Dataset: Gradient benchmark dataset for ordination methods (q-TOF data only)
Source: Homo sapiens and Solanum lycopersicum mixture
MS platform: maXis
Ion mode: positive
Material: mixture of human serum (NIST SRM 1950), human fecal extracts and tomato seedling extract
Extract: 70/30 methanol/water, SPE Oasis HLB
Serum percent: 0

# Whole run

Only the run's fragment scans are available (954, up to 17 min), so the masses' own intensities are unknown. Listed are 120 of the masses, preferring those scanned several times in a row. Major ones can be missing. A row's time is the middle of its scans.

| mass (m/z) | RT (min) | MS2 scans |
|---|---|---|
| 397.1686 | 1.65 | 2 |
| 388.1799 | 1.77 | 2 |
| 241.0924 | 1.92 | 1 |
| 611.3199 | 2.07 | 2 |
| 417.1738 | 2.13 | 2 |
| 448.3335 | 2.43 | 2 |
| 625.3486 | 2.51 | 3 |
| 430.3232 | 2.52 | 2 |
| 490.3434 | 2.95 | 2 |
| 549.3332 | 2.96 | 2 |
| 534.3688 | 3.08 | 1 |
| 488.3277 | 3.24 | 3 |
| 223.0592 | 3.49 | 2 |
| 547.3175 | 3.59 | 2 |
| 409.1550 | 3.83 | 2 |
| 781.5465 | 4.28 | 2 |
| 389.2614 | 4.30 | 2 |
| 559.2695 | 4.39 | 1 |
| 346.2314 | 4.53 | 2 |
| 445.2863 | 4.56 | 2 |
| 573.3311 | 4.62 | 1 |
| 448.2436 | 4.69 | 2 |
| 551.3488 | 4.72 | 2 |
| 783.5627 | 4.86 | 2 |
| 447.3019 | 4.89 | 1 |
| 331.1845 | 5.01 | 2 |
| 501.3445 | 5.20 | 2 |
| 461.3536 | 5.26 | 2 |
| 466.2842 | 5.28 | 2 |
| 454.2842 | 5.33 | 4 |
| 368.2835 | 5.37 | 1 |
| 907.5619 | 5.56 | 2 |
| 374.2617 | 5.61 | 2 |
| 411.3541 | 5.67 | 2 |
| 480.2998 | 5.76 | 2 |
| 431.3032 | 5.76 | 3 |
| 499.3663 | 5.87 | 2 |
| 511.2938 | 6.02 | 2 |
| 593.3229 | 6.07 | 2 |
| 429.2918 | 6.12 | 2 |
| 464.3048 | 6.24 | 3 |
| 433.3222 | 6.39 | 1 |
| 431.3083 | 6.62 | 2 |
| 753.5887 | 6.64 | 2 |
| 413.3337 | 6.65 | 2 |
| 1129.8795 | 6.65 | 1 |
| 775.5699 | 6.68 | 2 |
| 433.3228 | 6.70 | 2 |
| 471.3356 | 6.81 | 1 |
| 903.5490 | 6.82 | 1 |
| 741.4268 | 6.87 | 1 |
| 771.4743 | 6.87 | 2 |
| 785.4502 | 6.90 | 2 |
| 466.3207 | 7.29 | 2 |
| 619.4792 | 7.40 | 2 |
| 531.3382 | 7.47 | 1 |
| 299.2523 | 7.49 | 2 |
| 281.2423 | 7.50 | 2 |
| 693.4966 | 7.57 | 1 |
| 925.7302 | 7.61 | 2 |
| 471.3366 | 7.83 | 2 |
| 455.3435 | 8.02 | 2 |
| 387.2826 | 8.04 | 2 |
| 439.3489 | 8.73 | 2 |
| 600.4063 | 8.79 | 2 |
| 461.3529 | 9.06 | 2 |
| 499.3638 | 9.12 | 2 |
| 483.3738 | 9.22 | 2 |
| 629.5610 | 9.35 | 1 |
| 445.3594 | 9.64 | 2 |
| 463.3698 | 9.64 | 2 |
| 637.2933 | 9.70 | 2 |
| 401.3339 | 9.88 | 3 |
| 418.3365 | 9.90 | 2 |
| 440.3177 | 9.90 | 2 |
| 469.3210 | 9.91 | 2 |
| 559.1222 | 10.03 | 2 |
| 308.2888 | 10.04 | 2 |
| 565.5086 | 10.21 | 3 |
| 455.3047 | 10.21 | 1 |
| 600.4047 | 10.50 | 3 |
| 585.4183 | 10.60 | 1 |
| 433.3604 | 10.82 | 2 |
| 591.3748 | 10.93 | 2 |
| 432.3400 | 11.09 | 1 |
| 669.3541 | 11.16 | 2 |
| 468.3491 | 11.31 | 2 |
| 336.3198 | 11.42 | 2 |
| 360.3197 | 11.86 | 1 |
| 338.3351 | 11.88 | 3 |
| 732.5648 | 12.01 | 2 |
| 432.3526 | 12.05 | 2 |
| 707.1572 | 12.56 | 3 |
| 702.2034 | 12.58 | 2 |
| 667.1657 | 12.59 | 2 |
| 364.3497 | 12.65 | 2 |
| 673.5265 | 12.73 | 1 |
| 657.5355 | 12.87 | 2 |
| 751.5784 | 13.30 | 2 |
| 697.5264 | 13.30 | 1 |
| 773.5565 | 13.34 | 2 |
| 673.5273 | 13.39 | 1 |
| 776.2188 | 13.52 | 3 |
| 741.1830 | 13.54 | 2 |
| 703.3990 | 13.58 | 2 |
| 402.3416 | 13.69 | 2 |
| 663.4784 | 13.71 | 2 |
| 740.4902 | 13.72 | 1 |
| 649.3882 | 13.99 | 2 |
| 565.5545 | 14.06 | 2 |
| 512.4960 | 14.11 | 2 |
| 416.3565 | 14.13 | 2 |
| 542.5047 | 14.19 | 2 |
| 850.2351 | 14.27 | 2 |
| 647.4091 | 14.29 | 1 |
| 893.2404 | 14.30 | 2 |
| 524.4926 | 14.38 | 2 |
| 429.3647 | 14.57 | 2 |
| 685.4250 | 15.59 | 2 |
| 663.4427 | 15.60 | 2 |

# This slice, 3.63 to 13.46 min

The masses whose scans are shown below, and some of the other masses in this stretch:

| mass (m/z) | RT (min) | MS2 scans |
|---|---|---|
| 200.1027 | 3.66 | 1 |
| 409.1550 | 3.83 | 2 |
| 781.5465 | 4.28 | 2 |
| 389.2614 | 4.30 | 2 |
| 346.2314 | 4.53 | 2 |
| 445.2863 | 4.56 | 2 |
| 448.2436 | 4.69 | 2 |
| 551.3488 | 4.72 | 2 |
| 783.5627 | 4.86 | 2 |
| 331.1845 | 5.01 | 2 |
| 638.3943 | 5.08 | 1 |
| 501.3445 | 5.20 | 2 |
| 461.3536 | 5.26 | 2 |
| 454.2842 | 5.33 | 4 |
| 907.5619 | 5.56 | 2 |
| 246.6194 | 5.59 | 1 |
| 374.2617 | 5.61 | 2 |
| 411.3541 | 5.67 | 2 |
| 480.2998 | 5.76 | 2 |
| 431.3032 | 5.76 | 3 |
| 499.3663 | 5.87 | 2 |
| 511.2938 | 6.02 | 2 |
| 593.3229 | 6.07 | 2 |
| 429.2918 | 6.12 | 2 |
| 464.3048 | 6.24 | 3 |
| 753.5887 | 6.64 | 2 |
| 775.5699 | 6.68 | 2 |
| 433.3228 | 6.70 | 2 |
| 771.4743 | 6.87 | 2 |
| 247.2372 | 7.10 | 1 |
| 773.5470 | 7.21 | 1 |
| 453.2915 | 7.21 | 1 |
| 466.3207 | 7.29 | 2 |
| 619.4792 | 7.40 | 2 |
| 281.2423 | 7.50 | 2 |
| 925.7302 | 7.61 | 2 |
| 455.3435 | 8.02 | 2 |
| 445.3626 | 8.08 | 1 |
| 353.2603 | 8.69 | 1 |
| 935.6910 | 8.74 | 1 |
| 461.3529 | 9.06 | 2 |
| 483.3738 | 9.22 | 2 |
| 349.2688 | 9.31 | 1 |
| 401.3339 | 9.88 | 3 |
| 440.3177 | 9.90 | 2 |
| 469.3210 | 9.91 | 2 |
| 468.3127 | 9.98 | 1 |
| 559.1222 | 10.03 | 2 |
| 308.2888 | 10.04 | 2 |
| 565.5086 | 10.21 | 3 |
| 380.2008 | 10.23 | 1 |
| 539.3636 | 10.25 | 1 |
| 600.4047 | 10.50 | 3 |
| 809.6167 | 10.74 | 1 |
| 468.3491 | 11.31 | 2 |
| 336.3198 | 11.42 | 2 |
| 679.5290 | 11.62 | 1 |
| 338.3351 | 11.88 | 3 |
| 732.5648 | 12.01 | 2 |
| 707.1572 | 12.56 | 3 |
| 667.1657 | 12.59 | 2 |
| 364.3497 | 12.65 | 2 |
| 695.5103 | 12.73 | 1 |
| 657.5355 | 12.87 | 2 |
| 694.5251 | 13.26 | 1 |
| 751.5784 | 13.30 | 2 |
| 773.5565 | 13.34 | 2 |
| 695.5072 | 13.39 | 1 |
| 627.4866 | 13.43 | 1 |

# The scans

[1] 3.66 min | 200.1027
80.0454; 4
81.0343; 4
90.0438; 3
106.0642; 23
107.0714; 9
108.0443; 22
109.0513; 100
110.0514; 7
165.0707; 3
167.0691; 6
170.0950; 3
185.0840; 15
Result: Ion formula probably C8H14N3O3+. A better scan would help confirm this. Estimated probability 0.55.
Peak formulas, by exact mass:
81.0343 C5H5O+
106.0642 C7H8N+ (loss of CH6N2O3)
107.0714 C4H11O3+ (loss of C4H3N3)
108.0443 C6H6NO+ (loss of C2H8N2O2)

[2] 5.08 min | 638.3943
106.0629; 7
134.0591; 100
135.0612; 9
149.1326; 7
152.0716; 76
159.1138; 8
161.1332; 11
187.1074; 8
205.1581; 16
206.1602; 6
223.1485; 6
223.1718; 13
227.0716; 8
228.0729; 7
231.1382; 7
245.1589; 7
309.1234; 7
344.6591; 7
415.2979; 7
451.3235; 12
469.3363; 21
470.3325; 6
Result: Ion formula probably C30H52N7O8+. The call may need more than this one scan. Estimated probability 0.58.
Peak formulas, by exact mass:
134.0591 C8H8NO+
149.1326 C11H17+
152.0716 C8H10NO2+
159.1138 C7H15N2O2+
161.1332 C12H17+
187.1074 C8H15N2O3+
205.1581 C14H21O+
223.1718 C14H23O2+
231.1382 C15H19O2+
245.1589 C10H21N4O3+
309.1234 C18H17N2O3+

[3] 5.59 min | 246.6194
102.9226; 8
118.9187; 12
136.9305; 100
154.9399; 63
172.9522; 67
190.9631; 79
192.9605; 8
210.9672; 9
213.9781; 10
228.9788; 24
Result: Likely inorganic or metal-containing ion. Estimated probability 0.80.

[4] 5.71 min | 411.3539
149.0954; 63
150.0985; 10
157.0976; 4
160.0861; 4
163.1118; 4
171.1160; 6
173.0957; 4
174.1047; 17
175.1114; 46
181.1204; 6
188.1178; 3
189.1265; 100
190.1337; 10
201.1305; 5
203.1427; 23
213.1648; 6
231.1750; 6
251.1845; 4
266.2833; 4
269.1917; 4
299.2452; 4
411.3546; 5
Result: Tentatively the lipid FA 18:1 amide of lysine (C24H46N2O3, [M+H]+). A better scan would help confirm this. Estimated probability 0.59.
Peak formulas, by exact mass:
149.0954 C10H13O+
163.1118 C11H15O+
171.1160 C13H15+
173.0957 C12H13O+
175.1114 C12H15O+
181.1204 C11H17O2+
189.1265 C13H17O+
203.1427 C14H19O+
213.1648 C16H21+
411.3546 C24H47N2O3+ (precursor)

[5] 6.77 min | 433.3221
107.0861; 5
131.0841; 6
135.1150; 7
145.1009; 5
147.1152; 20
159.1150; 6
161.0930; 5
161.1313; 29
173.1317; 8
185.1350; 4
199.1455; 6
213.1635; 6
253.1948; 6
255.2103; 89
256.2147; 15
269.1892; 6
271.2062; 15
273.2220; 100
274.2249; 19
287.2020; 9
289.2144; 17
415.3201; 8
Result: Ion formula probably C27H43O4+. The selected precursor is its M+2 isotope peak. Estimated probability 0.59.

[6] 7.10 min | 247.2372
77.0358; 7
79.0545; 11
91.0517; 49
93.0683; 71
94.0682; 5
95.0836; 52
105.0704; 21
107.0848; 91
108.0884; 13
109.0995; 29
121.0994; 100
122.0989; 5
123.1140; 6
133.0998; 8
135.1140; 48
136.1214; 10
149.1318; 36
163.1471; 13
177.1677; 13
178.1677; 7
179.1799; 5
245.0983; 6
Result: Ion formula probably C16H32Na+. Estimated probability 0.82.

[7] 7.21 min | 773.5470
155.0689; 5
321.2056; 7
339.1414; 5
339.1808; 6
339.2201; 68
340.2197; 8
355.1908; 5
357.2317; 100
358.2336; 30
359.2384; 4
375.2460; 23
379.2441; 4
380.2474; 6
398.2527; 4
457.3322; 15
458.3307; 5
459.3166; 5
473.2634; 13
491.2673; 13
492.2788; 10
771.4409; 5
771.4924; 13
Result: Ion formula probably C46H74N2NaO6+. Another ion of the same compound would help confirm this. Estimated probability 0.55.
Peak formulas, by exact mass:
339.1414 C24H19O2+
492.2788 C30H38NO5+

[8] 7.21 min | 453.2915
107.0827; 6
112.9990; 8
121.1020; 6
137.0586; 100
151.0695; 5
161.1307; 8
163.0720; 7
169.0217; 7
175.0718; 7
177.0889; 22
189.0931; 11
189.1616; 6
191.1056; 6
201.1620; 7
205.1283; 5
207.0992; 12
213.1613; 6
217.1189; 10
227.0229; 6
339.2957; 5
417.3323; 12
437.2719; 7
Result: Ion formula probably C22H42N2NaO6+. Another ion of the same compound would help confirm this. Estimated probability 0.55.
Peak formulas, by exact mass:
121.1020 C9H13+
151.0695 C4H11N2O4+
169.0217 C4H6N2NaO4+
189.0931 C12H13O2+
339.2957 C18H40N2NaO2+

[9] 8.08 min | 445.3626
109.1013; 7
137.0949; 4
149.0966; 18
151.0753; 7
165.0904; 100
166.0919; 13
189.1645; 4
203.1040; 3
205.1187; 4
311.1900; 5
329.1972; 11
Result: Ion formula probably C29H49O3+. Estimated probability 0.86. Class: Prenol lipids.
Peak formulas, by exact mass:
109.1013 C8H13+
149.0966 C10H13O+
151.0753 C9H11O2+
165.0904 C10H13O2+

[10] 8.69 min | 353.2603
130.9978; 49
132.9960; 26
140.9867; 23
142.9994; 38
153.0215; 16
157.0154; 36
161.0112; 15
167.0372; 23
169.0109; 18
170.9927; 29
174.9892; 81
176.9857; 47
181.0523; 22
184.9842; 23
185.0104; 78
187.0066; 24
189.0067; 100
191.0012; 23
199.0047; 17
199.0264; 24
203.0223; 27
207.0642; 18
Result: Ion formula probably C23H38K+. Another ion of the same compound would help confirm this. Some main peaks are unassigned, so the spectrum may be mixed.

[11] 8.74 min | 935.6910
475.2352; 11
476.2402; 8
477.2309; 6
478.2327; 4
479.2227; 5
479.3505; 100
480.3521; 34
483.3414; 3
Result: Ion formula probably C46H101N2O12P2+. Another ion of the same compound would help confirm this. Estimated probability 0.52.

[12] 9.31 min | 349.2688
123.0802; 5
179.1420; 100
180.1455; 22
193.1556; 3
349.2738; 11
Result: [M+H]+ of C22H36O3; a weak lead is 12,15-Epoxy-13,14-dimethyleicosa-10,12,14-trienoic acid, CCCCCc1oc(C=CCCCCCCCCC(=O)O)c(C)c1C or something close to it. Estimated probability 0.51.
Candidates for C22H36O3 [M+H]+, with the chance of each:
12,15-Epoxy-13,14-dimethyleicosa-10,12,14-trienoic acid, CCCCCc1oc(C=CCCCCCCCCC(=O)O)c(C)c1C (40%)
10-(4-octylfuran-3-yl)dec-8-enoic acid, CCCCCCCCc1cocc1CC=CCCCCCCC(=O)O (4%)
not listed (56%)
Peak formulas, by exact mass:
123.0802 C8H11O+
179.1420 C12H19O+
349.2738 C22H37O3+ (precursor)

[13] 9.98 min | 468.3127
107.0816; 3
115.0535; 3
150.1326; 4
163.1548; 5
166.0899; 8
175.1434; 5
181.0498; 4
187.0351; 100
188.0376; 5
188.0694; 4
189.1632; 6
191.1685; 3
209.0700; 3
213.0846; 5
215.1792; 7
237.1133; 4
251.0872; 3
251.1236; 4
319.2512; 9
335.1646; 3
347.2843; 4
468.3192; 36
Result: Tentatively the lipid FA 18:1 amide of tyrosine (C27H43NO4, [M+Na]+). Another ion of the same compound would help confirm this. Estimated probability 0.53.
Peak formulas, by exact mass:
187.0351 C9H8NaO3+

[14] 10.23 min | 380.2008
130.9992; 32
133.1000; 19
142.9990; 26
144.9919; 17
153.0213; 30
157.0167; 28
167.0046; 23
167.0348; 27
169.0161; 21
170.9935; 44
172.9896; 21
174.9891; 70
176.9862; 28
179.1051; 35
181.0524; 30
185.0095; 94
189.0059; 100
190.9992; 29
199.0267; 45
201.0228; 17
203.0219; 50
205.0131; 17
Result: Likely metal adduct ion. Estimated probability 0.68.

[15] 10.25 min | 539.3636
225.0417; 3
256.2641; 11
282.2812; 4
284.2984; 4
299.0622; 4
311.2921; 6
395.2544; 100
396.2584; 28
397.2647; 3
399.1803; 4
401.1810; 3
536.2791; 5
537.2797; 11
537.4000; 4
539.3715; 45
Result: Ion C32H52NaO5+, likely [M+Na]+ of C32H52O5; structure open. Estimated probability 0.74.
Candidates for C32H52O5 [M+Na]+, with the chance of each:
CCCCCCCC(=O)OC1CCC2(C)C(CCC3C2CC(=O)C2(C)C(C(C)CCC(=O)O)CCC32)C1 (in silico) (15%)
not listed (85%)
Peak formulas, by exact mass:
311.2921 C20H39O2+
395.2544 C24H36NaO3+
539.3715 C32H52NaO5+ (precursor)

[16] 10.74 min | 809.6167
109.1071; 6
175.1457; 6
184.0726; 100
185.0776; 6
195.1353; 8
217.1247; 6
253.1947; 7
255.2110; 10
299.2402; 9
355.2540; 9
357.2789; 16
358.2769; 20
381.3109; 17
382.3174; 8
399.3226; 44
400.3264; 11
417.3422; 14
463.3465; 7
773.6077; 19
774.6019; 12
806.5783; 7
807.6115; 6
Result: Ion formula probably C46H86N2O7P+. Estimated probability 0.52.
Peak formulas, by exact mass:
175.1457 C8H19N2O2+
184.0726 C5H15NO4P+
195.1353 C7H19N2O4+
217.1247 C14H17O2+
255.2110 C19H27+
299.2402 C21H31O+
357.2789 C24H37O2+
358.2769 C23H36NO2+

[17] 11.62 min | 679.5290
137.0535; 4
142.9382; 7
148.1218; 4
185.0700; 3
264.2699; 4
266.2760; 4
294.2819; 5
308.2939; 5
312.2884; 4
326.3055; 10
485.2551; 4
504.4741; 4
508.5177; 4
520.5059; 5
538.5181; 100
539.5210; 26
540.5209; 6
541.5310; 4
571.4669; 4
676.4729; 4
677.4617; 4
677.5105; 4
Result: Likely inorganic or metal-containing ion. Estimated probability 0.80.

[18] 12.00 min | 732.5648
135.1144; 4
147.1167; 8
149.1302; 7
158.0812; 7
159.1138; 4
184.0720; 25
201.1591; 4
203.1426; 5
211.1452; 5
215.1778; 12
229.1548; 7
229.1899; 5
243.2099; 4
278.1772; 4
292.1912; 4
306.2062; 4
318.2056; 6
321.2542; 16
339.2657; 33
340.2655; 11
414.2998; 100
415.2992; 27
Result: Tentatively the lipid HexCer 34:1;O4 (C40H77NO10, [M+H]+). A better scan would help confirm this. Estimated probability 0.68.
Peak formulas, by exact mass:
147.1167 C11H15+
158.0812 C7H12NO3+
203.1426 C14H19O+
215.1778 C16H23+
292.1912 C17H26NO3+
306.2062 C18H28NO3+
318.2056 C19H28NO3+
321.2542 C24H33+
339.2657 C24H35O+
340.2655 C23H34NO+

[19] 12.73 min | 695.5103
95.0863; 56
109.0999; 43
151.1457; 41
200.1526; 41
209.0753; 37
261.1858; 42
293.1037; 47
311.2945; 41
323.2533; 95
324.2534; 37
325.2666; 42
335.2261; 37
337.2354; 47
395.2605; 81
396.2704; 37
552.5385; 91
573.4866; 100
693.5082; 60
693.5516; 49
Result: Ion formula probably C40H71O9+. Another ion of the same compound would help confirm this.

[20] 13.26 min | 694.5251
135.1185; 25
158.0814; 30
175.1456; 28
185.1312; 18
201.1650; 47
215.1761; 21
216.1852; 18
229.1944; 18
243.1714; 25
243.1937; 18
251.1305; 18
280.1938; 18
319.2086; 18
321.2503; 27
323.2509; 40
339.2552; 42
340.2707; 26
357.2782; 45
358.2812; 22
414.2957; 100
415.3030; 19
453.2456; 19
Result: Ion formula probably C40H72NO8+. Another ion of the same compound would help confirm this. Estimated probability 0.82.
Peak formulas, by exact mass:
135.1185 C10H15+
158.0814 C7H12NO3+
185.1312 C14H17+
201.1650 C15H21+
229.1944 C17H25+
243.1714 C17H23O+
243.1937 C14H27O3+
280.1938 C16H26NO3+
357.2782 C24H37O2+
415.3030 C23H43O6+
453.2456 C24H37O8+

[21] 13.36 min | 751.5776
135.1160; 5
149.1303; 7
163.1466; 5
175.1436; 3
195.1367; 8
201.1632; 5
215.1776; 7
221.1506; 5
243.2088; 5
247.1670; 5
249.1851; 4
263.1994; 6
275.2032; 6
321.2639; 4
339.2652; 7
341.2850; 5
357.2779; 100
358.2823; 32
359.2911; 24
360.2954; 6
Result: Ion formula probably C48H79O6+. Estimated probability 0.82. Class: Steroids and steroid derivatives.
Peak formulas, by exact mass:
135.1160 C10H15+
163.1466 C12H19+
195.1367 C12H19O2+
201.1632 C15H21+
215.1776 C16H23+
243.2088 C18H27+
247.1670 C16H23O2+
249.1851 C16H25O2+
263.1994 C17H27O2+
275.2032 C18H27O2+
321.2639 C17H37O5+
339.2652 C24H35O+
341.2850 C24H37O+
357.2779 C24H37O2+
359.2911 C24H39O2+

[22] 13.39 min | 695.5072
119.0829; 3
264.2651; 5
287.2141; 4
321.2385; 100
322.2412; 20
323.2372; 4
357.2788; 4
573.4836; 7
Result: Ion formula probably C40H71O9+. Another ion of the same compound would help confirm this. Estimated probability 0.58.
Peak formulas, by exact mass:
321.2385 C20H33O3+
323.2372 C23H31O+
573.4836 C37H65O4+

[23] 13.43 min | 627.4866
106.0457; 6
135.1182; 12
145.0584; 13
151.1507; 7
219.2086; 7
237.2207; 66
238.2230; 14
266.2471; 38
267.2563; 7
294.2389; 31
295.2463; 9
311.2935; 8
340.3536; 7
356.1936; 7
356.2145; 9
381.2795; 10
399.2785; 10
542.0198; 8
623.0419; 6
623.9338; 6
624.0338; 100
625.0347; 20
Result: Ion formula probably C35H67N2O7+. Some main peaks are unassigned, so the spectrum may be mixed.

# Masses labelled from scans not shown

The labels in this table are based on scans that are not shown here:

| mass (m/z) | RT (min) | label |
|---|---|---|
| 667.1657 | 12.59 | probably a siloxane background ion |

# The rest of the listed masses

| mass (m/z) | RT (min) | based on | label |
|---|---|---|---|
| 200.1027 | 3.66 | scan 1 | tentatively C8H14N3O3+ |
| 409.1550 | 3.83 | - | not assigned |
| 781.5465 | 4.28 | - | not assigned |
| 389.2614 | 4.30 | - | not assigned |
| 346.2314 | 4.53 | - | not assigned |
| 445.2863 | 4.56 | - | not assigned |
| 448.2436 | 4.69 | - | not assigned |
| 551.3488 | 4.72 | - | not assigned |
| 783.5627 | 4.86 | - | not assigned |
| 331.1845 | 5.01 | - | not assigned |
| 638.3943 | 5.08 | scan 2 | tentatively C30H52N7O8+ |
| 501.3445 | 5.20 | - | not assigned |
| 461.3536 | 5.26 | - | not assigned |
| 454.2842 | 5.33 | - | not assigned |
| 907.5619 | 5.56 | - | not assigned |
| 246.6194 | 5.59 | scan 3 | probably an inorganic or metal-containing ion |
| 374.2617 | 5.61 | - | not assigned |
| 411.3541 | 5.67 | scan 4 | tentatively FA 18:1 amide of lysine, C24H46N2O3 [M+H]+ |
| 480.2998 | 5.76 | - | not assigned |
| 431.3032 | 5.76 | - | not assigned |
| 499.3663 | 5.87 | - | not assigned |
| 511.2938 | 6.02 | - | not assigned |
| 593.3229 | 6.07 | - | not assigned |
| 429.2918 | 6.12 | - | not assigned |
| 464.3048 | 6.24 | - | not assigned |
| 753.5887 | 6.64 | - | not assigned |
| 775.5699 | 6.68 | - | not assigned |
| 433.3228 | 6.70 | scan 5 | perhaps an isotope peak of C27H43O4+ |
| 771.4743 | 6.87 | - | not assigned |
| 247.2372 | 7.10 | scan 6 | tentatively C16H32Na+ |
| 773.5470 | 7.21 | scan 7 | tentatively C46H74N2NaO6+ |
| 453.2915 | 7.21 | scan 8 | tentatively C22H42N2NaO6+ |
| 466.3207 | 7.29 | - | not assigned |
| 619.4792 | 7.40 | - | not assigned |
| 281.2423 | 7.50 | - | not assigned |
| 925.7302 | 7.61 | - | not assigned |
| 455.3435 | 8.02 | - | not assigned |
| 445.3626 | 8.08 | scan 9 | tentatively C29H49O3+ |
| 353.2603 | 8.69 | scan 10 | tentatively C23H38K+ (the spectrum may be mixed) |
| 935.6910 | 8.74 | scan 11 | tentatively C46H101N2O12P2+ |
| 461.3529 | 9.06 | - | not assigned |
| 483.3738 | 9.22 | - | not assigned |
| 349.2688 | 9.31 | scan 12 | tentatively 12,15-Epoxy-13,14-dimethyleicosa-10,12,14-trienoic acid or an isomer, C22H36O3 [M+H]+ |
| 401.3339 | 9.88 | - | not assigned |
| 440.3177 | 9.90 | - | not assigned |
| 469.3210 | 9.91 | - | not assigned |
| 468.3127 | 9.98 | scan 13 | tentatively FA 18:1 amide of tyrosine, C27H43NO4 [M+Na]+ |
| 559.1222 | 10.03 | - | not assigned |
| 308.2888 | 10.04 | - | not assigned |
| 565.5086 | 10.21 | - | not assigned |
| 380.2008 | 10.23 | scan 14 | probably a metal adduct ion |
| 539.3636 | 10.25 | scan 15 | probably C32H52O5 [M+Na]+ |
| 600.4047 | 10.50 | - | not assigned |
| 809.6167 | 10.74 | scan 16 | tentatively C46H86N2O7P+ |
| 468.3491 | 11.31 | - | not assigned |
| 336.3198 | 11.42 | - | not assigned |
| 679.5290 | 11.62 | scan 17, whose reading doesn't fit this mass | not assigned |
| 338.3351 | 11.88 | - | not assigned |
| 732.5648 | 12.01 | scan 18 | tentatively HexCer 34:1;O4, C40H77NO10 [M+H]+ |
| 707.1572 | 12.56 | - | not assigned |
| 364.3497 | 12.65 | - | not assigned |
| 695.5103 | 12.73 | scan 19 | tentatively C40H71O9+ |
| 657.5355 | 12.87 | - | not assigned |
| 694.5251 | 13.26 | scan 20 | tentatively C40H72NO8+ |
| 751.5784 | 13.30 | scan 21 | tentatively C48H79O6+ |
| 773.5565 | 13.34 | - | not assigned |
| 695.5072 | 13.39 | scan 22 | tentatively C40H71O9+ |
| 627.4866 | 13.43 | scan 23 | tentatively C35H67N2O7+ (the spectrum may be mixed) |